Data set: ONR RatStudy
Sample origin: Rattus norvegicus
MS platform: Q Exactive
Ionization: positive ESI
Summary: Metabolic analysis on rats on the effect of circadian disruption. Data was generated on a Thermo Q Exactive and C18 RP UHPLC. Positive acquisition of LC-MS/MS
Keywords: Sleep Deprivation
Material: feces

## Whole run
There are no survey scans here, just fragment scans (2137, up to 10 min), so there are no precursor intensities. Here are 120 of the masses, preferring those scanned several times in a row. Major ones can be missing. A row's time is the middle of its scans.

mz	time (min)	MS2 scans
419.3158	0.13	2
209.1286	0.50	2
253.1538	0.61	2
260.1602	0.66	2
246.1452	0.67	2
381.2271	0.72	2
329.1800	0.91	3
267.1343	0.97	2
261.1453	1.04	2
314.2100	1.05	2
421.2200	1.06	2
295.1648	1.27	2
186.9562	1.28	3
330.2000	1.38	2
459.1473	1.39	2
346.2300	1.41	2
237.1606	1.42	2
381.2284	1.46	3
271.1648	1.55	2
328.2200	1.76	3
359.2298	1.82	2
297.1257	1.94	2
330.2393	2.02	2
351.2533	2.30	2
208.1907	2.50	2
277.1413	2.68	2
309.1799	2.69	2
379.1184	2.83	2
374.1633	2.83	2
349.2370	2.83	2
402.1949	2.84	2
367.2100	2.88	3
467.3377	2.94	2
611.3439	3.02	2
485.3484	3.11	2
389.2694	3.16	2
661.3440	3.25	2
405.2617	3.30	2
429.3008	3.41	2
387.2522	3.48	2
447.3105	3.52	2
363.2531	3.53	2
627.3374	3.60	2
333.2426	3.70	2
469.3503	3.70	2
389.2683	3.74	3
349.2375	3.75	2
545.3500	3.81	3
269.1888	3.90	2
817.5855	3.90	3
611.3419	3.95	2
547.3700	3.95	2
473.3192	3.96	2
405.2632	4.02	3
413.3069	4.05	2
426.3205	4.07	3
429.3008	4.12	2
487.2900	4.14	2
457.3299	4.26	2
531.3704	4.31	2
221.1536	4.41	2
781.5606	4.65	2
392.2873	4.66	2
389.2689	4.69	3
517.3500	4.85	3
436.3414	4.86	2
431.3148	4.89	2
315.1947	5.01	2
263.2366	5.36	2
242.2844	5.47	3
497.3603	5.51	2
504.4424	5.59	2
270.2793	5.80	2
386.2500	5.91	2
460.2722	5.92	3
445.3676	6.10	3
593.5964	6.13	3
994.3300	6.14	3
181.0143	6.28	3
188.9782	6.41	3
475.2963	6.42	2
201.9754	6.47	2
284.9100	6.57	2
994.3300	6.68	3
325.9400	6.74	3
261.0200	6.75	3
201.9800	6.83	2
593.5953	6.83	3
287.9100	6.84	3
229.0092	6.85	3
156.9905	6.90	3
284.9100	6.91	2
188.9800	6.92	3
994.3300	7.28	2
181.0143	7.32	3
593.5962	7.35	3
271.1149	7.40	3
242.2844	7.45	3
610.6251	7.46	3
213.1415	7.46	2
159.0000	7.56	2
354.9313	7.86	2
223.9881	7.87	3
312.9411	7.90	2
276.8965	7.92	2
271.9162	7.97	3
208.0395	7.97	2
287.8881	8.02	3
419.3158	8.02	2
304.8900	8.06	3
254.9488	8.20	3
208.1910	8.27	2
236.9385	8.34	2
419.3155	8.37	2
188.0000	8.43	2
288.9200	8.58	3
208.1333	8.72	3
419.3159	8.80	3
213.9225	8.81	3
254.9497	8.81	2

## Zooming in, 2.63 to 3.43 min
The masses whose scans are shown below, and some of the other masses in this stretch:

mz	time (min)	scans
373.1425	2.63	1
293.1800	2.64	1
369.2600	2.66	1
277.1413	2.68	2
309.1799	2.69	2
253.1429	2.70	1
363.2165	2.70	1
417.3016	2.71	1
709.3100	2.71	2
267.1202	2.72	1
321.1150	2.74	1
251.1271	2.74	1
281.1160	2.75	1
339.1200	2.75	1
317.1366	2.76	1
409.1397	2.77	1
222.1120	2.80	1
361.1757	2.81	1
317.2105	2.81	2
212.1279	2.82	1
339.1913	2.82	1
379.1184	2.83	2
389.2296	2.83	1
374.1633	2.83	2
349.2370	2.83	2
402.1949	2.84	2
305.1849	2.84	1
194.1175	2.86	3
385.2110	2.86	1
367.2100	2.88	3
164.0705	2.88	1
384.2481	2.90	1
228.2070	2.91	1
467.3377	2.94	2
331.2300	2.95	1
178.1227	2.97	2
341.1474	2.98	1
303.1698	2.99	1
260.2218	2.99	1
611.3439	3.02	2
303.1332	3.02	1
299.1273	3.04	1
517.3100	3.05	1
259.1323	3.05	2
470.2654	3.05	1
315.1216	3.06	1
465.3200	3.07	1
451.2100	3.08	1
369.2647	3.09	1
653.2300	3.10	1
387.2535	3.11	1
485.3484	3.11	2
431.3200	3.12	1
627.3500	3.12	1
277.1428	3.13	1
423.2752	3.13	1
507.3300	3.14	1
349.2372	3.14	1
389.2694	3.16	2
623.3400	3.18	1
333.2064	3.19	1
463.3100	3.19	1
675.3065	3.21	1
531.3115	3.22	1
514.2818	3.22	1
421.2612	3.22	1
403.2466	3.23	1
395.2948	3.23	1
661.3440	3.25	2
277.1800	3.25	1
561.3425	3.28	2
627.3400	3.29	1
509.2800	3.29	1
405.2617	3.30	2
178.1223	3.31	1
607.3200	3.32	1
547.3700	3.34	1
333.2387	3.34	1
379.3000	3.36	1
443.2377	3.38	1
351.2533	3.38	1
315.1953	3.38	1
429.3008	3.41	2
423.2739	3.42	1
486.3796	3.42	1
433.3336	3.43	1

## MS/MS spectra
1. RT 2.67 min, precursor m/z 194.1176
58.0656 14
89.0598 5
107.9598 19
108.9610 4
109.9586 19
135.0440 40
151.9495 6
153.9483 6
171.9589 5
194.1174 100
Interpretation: Ion C11H16NO2+, likely [M+H]+ of C11H15NO2; structure open.

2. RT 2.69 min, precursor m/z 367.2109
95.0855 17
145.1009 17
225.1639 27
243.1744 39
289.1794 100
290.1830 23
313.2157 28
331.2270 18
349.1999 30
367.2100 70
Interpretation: Losses from the precursor: H2O to 349.1999. Small ions: 145.1009 C11H13+, 95.0855 C7H11+. Formula: undetermined. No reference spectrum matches.

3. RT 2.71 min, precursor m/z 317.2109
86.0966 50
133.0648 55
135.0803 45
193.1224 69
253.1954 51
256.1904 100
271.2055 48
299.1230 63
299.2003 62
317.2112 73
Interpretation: Losses from the precursor: H2O to 299.2003, CH2O2 to 271.2055, CH2O2 + H2O to 253.1954. Small ions: 86.0966 C5H12N+. Formula: undetermined. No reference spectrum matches.

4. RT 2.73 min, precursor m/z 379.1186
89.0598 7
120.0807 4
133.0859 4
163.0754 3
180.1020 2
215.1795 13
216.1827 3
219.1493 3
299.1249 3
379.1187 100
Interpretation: Small ions: 120.0807 C8H10N+, 89.0598 C4H9O2+. Formula: undetermined. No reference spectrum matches.

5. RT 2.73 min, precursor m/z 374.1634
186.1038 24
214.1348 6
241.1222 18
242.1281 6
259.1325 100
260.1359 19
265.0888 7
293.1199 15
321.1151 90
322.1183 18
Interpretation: Ion C17H28NO6S+, likely [M+NH4]+ of C17H24O6S; structure open. (p = 0.95).
Peaks:
  321.1151 = C17H21O4S+ loss of 2 H2O + NH3
  293.1199 = C16H21O3S+
  265.0888 = C14H17O3S+
  259.1325 = C16H19O3+
  241.1222 = C16H17O2+
  186.1038 = C13H14O+•

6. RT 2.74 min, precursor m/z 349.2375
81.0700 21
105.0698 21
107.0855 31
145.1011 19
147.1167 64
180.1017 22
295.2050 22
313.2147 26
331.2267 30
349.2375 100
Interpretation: Losses from the precursor: H2O to 331.2267, 3 H2O to 295.2050. Small ions: 147.1167 C11H15+, 145.1011 C11H13+, 107.0855 C8H11+, 105.0698 C8H9+, 81.0700 C6H9+. Formula: undetermined. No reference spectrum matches.

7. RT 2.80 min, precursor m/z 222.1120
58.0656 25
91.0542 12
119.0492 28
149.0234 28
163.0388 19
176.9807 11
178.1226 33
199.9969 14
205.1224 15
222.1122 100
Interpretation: Composition C12H16NO3+; not identified further. (p = 1.00).
Peaks:
  222.1122 = C12H16NO3+ (precursor)
  178.1226 = C11H16NO+ loss of CO2
  163.0388 = C9H7O3+ loss of C3H9N
  149.0234 = C8H5O3+ loss of C4H11N
  119.0492 = C8H7O+
  91.0542 = C7H7+
  58.0656 = C3H8N+

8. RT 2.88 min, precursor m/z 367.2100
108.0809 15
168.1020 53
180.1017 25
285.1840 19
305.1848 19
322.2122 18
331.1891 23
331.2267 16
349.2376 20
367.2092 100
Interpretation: Ion formula probably C20H31O6+. (p = 0.53).
Peaks:
  367.2092 = C20H31O6+ (precursor)
  331.1891 = C20H27O4+ loss of 2 H2O
  322.2122 = C19H30O4+•
  285.1840 = C19H25O2+

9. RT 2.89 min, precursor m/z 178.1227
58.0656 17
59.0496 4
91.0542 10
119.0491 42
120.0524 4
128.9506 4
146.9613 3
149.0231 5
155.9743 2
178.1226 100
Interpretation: Tentatively trimethyl(phenacyl)azanium, C[N+](C)(C)CC(=O)c1ccccc1 (C11H16NO, [M]+). (p = 0.62).
Peaks:
  178.1226 = C11H16NO+ (precursor)
  119.0491 = C8H7O+ loss of C3H9N
  91.0542 = C7H7+ loss of C4H9NO
  59.0496 = C3H7O+
  58.0656 = C3H8N+
Structure candidates for C11H16NO [M]+, most likely first:
  trimethyl(phenacyl)azanium, C[N+](C)(C)CC(=O)c1ccccc1, p=62%
  something else, p=38%

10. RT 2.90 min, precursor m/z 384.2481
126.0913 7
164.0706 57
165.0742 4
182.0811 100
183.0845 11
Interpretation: Ranked ion formulas (unconfirmed): C19H34N3O5+, score 0.09. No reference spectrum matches.

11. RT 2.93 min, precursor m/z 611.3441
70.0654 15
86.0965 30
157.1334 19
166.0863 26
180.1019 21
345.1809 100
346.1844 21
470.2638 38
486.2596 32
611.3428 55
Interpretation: Ion C33H47N4O7+, likely [M+H]+ of C33H46N4O7; structure open. (p = 0.77).
Peaks:
  611.3428 = C33H47N4O7+ (precursor)
  486.2596 = C26H36N3O6+
  470.2638 = C26H36N3O5+
  345.1809 = C19H25N2O4+
  180.1019 = C10H14NO2+
  166.0863 = C9H12NO2+
  157.1334 = C8H17N2O+
  86.0965 = C5H12N+
  70.0654 = C4H8N+

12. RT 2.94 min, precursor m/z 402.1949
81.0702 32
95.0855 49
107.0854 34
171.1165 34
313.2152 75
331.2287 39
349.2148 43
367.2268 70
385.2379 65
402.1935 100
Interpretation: Small ions: 171.1165 C13H15+, 107.0854 C8H11+, 95.0855 C7H11+, 81.0702 C6H9+. Formula: undetermined. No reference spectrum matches.

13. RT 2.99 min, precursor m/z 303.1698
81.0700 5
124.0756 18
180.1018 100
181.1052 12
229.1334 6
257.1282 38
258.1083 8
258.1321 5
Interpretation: Ion formula probably C17H23N2O3+. This scan alone may not settle the call. (p = 0.71).
Peaks:
  257.1282 = C15H17N2O2+ loss of C2H6O
  229.1334 = C14H17N2O+ loss of C3H6O2
  180.1018 = C10H14NO2+
  124.0756 = C7H10NO+
  81.0700 = C6H9+

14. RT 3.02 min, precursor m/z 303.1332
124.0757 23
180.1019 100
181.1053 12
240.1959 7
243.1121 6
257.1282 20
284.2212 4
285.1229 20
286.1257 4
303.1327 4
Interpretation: Composition C16H19N2O4+; not identified further. (p = 0.99).
Peaks:
  303.1327 = C16H19N2O4+ (precursor)
  285.1229 = C16H17N2O3+ loss of H2O
  257.1282 = C15H17N2O2+ loss of CH2O2
  243.1121 = C14H15N2O2+ loss of C2H4O2
  180.1019 = C10H14NO2+
  124.0757 = C7H10NO+

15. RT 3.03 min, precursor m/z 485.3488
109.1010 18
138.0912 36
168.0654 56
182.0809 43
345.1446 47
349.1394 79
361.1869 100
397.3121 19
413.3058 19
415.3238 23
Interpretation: Small ions: 109.1010 C8H13+. Formula: undetermined. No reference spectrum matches.

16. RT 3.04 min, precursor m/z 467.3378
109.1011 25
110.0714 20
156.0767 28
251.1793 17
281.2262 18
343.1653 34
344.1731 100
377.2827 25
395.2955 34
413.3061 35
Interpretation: Ion C27H47O6+, likely [M+H]+ of C27H46O6; structure open. (p = 0.88). Likely class: Steroids and steroid derivatives. This scan alone may not settle the call.
Peaks:
  413.3061 = C27H41O3+ loss of 3 H2O
  395.2955 = C27H39O2+
  377.2827 = C27H37O+
  251.1793 = C19H23+
  109.1011 = C8H13+

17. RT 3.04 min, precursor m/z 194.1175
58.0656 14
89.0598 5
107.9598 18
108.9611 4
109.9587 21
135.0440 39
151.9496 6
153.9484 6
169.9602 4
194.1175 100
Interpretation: Ion C11H16NO2+, likely [M+H]+ of C11H15NO2; structure open.

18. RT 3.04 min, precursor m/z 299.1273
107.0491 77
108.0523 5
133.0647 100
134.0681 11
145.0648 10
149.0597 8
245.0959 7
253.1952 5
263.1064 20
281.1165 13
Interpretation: Enterolactone, C18H18O4, [M+H]+, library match (level 2). SMILES C(c1cccc(O)c1)C1C(=O)OCC1Cc1cccc(O)c1.
Peaks:
  281.1165 = C18H17O3+ loss of H2O
  263.1064 = C18H15O2+ loss of 2 H2O
  245.0959 = C18H13O+ loss of 3 H2O
  149.0597 = C9H9O2+
  145.0648 = C10H9O+
  133.0647 = C9H9O+
  107.0491 = C7H7O+ (*Cc1cccc(O)c1)

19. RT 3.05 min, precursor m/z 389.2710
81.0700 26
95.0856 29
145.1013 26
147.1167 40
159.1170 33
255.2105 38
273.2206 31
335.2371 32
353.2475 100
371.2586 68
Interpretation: Composition C24H37O4+; not identified further. (p = 1.00).
Peaks:
  371.2586 = C24H35O3+ loss of H2O
  353.2475 = C24H33O2+ loss of 2 H2O
  335.2371 = C24H31O+ loss of 3 H2O
  273.2206 = C19H29O+
  255.2105 = C19H27+
  159.1170 = C12H15+
  147.1167 = C11H15+
  145.1013 = C11H13+
  95.0856 = C7H11+
  81.0700 = C6H9+

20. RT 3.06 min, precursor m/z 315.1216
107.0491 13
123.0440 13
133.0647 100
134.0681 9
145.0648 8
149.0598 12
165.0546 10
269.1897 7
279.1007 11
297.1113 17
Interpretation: Ion C18H19O5+, likely [M+H]+ of C18H18O5; structure open. (p = 0.86).
Peaks:
  297.1113 = C18H17O4+ loss of H2O
  279.1007 = C18H15O3+ loss of 2 H2O
  165.0546 = C9H9O3+
  149.0598 = C9H9O2+
  145.0648 = C10H9O+
  133.0647 = C9H9O+
  123.0440 = C7H7O2+
  107.0491 = C7H7O+
Structure candidates for C18H18O5 [M+H]+, most likely first:
  5-Hydroxyenterolactone, O=C1OCC(Cc2cccc(O)c2)C1Cc1cc(O)cc(O)c1, p=18%
  6-Hydroxyenterolactone, O=C1OCC(Cc2cccc(O)c2)C1Cc1cc(O)ccc1O, p=6%
  4'-Hydroxyenterolactone, O=C1OCC(Cc2ccc(O)c(O)c2)C1Cc1cccc(O)c1, p=6%
  2-Hydroxyenterolactone, O=C1OCC(Cc2cccc(O)c2)C1Cc1cccc(O)c1O, p=4%
  4-Hydroxyenterolactone, O=C1OCC(Cc2cccc(O)c2)C1Cc1ccc(O)c(O)c1, p=3%
  something else, p=63%

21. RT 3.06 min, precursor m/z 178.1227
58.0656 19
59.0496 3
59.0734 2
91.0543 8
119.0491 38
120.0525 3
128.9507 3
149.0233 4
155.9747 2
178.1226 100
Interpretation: Tentatively trimethyl(phenacyl)azanium, C[N+](C)(C)CC(=O)c1ccccc1 (C11H16NO, [M]+). (p = 0.62).
Peaks:
  178.1226 = C11H16NO+ (precursor)
  119.0491 = C8H7O+ loss of C3H9N
  91.0543 = C7H7+ loss of C4H9NO
  59.0496 = C3H7O+
  58.0656 = C3H8N+
Structure candidates for C11H16NO [M]+, most likely first:
  trimethyl(phenacyl)azanium, C[N+](C)(C)CC(=O)c1ccccc1, p=62%
  something else, p=38%

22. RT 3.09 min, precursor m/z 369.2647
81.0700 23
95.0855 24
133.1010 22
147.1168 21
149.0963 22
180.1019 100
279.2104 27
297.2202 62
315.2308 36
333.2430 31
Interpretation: Ion C21H37O5+, likely [M+H]+ of C21H36O5; structure open. (p = 0.96).
Peaks:
  333.2430 = C21H33O3+ loss of 2 H2O
  315.2308 = C21H31O2+ loss of 3 H2O
  297.2202 = C21H29O+
  279.2104 = C21H27+
  149.0963 = C10H13O+
  147.1168 = C11H15+
  133.1010 = C10H13+
  95.0855 = C7H11+
  81.0700 = C6H9+
Structure candidates for C21H36O5 [M+H]+, most likely first:
  Beta-Cortol, CC12CCC(O)CC1CCC1C2C(O)CC2(C)C1CCC2(O)C(O)CO, p=8%
  CC(O)C1CC(O)C2(O)C3CCC4CC(O)CCC4(CO)C3CCC12C, p=4%
  something else, p=88%

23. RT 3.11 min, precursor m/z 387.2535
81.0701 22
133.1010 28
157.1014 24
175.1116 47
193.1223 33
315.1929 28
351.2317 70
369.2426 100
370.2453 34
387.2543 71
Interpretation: Composition C24H35O4+; not identified further. (p = 0.98).
Peaks:
  387.2543 = C24H35O4+ (precursor)
  369.2426 = C24H33O3+ loss of H2O
  351.2317 = C24H31O2+ loss of 2 H2O
  193.1223 = C12H17O2+
  175.1116 = C12H15O+
  157.1014 = C12H13+
  133.1010 = C10H13+
  81.0701 = C6H9+

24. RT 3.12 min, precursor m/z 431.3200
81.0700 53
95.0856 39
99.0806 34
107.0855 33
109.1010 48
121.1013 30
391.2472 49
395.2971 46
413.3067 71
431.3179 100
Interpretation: Losses from the precursor: 2 H2O to 395.2971. Small ions: 121.1013 C9H13+, 109.1010 C8H13+, 107.0855 C8H11+, 95.0856 C7H11+, 81.0700 C6H9+. Formula: undetermined. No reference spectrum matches.

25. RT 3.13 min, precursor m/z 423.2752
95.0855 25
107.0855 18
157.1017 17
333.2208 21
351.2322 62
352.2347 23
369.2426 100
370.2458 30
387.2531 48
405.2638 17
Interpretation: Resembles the [M+H]+ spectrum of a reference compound (CC(CCC(=O)O)C1CCC2C3C(=O)C(O)C4CC(O)CCC4(C)C3CCC12C, m/z 407.2792); the precursor differs by +O. Likely C24H38O6, observed as [M+H]+. Treat the relationship as a lead only.
Peaks:
  405.2638 = C24H37O5+ loss of H2O
  387.2531 = C24H35O4+ loss of 2 H2O
  369.2426 = C24H33O3+ loss of 3 H2O
  351.2322 = C24H31O2+
  333.2208 = C24H29O+
  157.1017 = C12H13+
  107.0855 = C8H11+
  95.0855 = C7H11+

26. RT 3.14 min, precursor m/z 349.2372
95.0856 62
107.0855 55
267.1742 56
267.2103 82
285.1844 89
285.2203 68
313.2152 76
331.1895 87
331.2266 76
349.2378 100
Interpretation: Tentatively Alfadolone, CC12CC(=O)C3C(CCC4CC(O)CCC43C)C1CCC2C(=O)CO or a related isomer (C21H32O4, [M+H]+). (p = 0.63).
Peaks:
  349.2378 = C21H33O4+ (precursor)
  331.2266 = C21H31O3+ loss of H2O
  313.2152 = C21H29O2+ loss of 2 H2O
  285.2203 = C20H29O+ loss of CH2O2 + H2O
  285.1844 = C19H25O2+
  267.2103 = C20H27+
  267.1742 = C19H23O+
  107.0855 = C8H11+
  95.0856 = C7H11+
Structure candidates, most likely first:
  Alfadolone, CC12CC(=O)C3C(CCC4CC(O)CCC43C)C1CCC2C(=O)CO as [M+H]+, p=45%
  CC(=O)C1CCC2C3CCC4CC(O)C(O)CC4(C)C3C(=O)CC12C as [M+H]+, p=7%
  CC(=O)C1(O)CCC2C3CCC4CC(O)CCC4(C)C3C(=O)CC21C as [M+H]+, p=6%
  CC12CCC(O)CC1CCC1C2C(O)CC2(C)C1CCC2(O)C(=O)CO as [M+H-H2O]+, p=6%
  something else, p=36%

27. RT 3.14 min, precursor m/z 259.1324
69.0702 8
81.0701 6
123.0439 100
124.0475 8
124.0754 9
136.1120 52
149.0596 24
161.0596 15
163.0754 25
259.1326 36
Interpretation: Composition C16H19O3+; not identified further. (p = 0.99).
Peaks:
  259.1326 = C16H19O3+ (precursor)
  163.0754 = C10H11O2+ loss of C6H8O
  161.0596 = C10H9O2+ loss of C6H10O
  149.0596 = C9H9O2+
  123.0439 = C7H7O2+
  81.0701 = C6H9+
  69.0702 = C5H9+

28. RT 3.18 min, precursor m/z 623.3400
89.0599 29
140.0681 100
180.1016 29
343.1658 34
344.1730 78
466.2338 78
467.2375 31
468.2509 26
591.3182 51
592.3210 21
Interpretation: Small ions: 89.0599 C4H9O2+. Formula: undetermined. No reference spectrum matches.

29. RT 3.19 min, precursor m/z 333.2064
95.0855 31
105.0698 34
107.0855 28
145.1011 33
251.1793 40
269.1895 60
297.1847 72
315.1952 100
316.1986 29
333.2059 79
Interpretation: Ion C20H29O4+, likely [M+H]+ of C20H28O4; structure open. (p = 0.74).
Peaks:
  333.2059 = C20H29O4+ (precursor)
  315.1952 = C20H27O3+ loss of H2O
  297.1847 = C20H25O2+ loss of 2 H2O
  269.1895 = C19H25O+ loss of CH2O2 + H2O
  251.1793 = C19H23+
  145.1011 = C11H13+
  107.0855 = C8H11+
  105.0698 = C8H9+
  95.0855 = C7H11+

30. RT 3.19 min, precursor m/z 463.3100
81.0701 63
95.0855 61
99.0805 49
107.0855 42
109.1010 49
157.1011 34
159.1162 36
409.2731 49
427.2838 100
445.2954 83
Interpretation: Small ions: 159.1162 C12H15+, 157.1011 C12H13+, 109.1010 C8H13+, 107.0855 C8H11+, 95.0855 C7H11+, 81.0701 C6H9+. Formula: undetermined. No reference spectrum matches.

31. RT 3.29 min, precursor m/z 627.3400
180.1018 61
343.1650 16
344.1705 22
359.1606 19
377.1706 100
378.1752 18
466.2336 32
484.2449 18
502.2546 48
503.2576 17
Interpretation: Ion C33H47N4O8+, likely [M+H]+ of C33H46N4O8; structure open. (p = 0.95). Likely class: Tetrapyrroles and derivatives.
Peaks:
  502.2546 = C26H36N3O7+
  484.2449 = C26H34N3O6+
  466.2336 = C26H32N3O5+
  377.1706 = C19H25N2O6+
  359.1606 = C19H23N2O5+
  344.1705 = C16H26NO7+
  343.1650 = C19H23N2O4+
  180.1018 = C10H14NO2+

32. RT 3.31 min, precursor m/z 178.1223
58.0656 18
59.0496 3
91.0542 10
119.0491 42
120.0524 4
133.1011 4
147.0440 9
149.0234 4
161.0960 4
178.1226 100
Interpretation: Composition C11H16NO+; not identified further. (p = 1.00).
Peaks:
  178.1226 = C11H16NO+ (precursor)
  161.0960 = C11H13O+ loss of NH3
  133.1011 = C10H13+ loss of CH3NO
  119.0491 = C8H7O+ loss of C3H9N
  91.0542 = C7H7+ loss of C4H9NO
  59.0496 = C3H7O+
  58.0656 = C3H8N+
Structure candidates for C11H16NO [M]+, most likely first:
  (2-formylphenyl)methyl-trimethylazanium, C[N+](C)(C)Cc1ccccc1C=O, p=16%
  trimethyl(phenacyl)azanium, C[N+](C)(C)CC(=O)c1ccccc1, p=9%
  (3-formylphenyl)methyl-trimethylazanium, C[N+](C)(C)Cc1cccc(C=O)c1, p=6%
  something else, p=69%

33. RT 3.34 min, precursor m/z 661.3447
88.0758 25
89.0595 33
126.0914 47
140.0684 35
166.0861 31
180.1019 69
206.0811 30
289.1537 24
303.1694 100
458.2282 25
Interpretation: Ion formula probably C33H49N4O10+. (p = 0.50).
Peaks:
  458.2282 = C24H32N3O6+
  303.1694 = C17H23N2O3+
  289.1537 = C16H21N2O3+
  206.0811 = C11H12NO3+
  180.1019 = C10H14NO2+
  166.0861 = C9H12NO2+
  140.0684 = C5H8N4O+•
  126.0914 = C7H12NO+
  89.0595 = C4H9O2+
  88.0758 = C4H10NO+

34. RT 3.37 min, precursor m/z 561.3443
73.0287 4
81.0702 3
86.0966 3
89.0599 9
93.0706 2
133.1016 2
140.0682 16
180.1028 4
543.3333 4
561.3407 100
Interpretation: Losses from the precursor: H2O to 543.3333. Small ions: 133.1016 C10H13+, 93.0706 C7H9+, 89.0599 C4H9O2+, 86.0966 C5H12N+, 81.0702 C6H9+, 73.0287 C3H5O2+. Formula: undetermined. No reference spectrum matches.

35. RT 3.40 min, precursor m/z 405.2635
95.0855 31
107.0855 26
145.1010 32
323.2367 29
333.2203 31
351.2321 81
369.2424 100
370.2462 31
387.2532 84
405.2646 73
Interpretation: Composition C24H37O5+; not identified further. (p = 1.00).
Peaks:
  405.2646 = C24H37O5+ (precursor)
  387.2532 = C24H35O4+ loss of H2O
  369.2424 = C24H33O3+ loss of 2 H2O
  351.2321 = C24H31O2+ loss of 3 H2O
  333.2203 = C24H29O+
  323.2367 = C23H31O+
  145.1010 = C11H13+
  107.0855 = C8H11+
  95.0855 = C7H11+

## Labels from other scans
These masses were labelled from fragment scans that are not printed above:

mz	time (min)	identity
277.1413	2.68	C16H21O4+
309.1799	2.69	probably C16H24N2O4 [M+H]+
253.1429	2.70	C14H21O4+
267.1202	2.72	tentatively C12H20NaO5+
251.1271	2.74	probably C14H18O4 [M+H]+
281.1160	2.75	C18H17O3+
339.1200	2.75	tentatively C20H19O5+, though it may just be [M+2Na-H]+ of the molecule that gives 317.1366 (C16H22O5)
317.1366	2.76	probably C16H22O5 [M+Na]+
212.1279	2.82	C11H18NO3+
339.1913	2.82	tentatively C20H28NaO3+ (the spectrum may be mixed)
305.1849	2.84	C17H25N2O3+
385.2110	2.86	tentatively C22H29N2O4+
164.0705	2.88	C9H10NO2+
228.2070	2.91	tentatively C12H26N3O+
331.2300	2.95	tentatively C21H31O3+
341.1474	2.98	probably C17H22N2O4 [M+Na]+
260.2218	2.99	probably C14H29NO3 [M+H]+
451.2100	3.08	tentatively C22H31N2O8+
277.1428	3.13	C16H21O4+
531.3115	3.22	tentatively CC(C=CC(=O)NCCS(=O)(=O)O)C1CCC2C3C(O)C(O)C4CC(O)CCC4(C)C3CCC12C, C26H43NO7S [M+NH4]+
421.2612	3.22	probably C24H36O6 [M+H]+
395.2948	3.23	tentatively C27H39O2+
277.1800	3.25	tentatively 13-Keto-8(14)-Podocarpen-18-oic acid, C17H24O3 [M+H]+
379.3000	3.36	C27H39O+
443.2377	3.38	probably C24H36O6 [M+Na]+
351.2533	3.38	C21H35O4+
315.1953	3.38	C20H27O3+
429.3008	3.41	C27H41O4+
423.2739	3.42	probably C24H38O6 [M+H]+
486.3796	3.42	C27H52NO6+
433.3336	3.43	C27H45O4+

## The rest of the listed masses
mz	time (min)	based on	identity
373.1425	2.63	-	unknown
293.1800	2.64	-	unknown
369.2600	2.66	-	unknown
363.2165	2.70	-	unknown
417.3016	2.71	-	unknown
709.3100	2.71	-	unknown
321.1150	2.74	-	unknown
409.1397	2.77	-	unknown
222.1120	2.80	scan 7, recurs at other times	C12H16NO3+ (perhaps background, or a peak's tail)
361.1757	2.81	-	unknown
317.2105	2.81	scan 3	unknown
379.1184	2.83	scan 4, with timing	probably [M+Na]+ of the molecule that gives 374.1633 (C17H24O6S)
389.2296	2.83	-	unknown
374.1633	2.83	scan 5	probably C17H24O6S [M+NH4]+
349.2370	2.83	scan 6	unknown
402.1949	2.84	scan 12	unknown
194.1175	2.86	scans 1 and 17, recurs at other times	probably C11H15NO2 [M+H]+ (perhaps background, or a peak's tail)
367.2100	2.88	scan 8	tentatively C20H31O6+
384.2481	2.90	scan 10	unknown
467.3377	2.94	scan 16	probably C27H46O6 [M+H]+
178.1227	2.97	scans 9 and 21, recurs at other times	tentatively trimethyl(phenacyl)azanium, C11H16NO [M]+ (perhaps background, or a peak's tail)
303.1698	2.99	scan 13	tentatively C17H23N2O3+
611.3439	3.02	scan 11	probably C33H46N4O7 [M+H]+
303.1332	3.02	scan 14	C16H19N2O4+
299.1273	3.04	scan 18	putatively Enterolactone, C18H18O4 [M+H]+
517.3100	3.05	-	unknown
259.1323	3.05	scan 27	C16H19O3+
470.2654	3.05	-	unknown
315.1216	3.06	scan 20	probably C18H18O5 [M+H]+
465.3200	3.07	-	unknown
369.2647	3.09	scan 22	probably C21H36O5 [M+H]+
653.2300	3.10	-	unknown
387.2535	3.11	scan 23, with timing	probably [M+H-2H2O]+ of the molecule that gives 423.2752 (C24H38O6)
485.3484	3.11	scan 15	unknown
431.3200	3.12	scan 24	unknown
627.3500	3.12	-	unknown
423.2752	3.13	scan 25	probably C24H38O6 [M+H]+
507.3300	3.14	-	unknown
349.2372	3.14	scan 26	tentatively Alfadolone or an isomer, C21H32O4 [M+H]+
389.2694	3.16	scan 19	C24H37O4+
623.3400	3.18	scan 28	unknown
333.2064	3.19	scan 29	probably C20H28O4 [M+H]+
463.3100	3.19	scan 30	unknown
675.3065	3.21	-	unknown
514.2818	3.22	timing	probably [M+H]+ of the molecule that gives 531.3115 (C26H43NO7S)
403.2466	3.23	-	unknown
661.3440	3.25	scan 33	tentatively C33H49N4O10+
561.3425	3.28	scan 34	unknown
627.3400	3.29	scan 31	probably C33H46N4O8 [M+H]+
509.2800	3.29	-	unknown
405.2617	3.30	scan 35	C24H37O5+
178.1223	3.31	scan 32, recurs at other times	C11H16NO+ (perhaps background, or a peak's tail)
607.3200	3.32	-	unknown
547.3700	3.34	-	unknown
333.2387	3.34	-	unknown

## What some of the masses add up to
- At 2.83 min, 2 masses probably come from one molecule, C17H24O6S: 374.1633 [M+NH4]+ and 379.1184 [M+Na]+.
- At 3.13 min, 2 masses probably come from one molecule, C24H38O6: 423.2752 [M+H]+ and 387.2535 [M+H-2H2O]+.
- At 3.22 min, 2 masses probably come from one molecule, tentatively CC(C=CC(=O)NCCS(=O)(=O)O)C1CCC2C3C(O)C(O)C4CC(O)CCC4(C)C3CCC12C (C26H43NO7S): 531.3115 [M+NH4]+ and 514.2818 [M+H]+.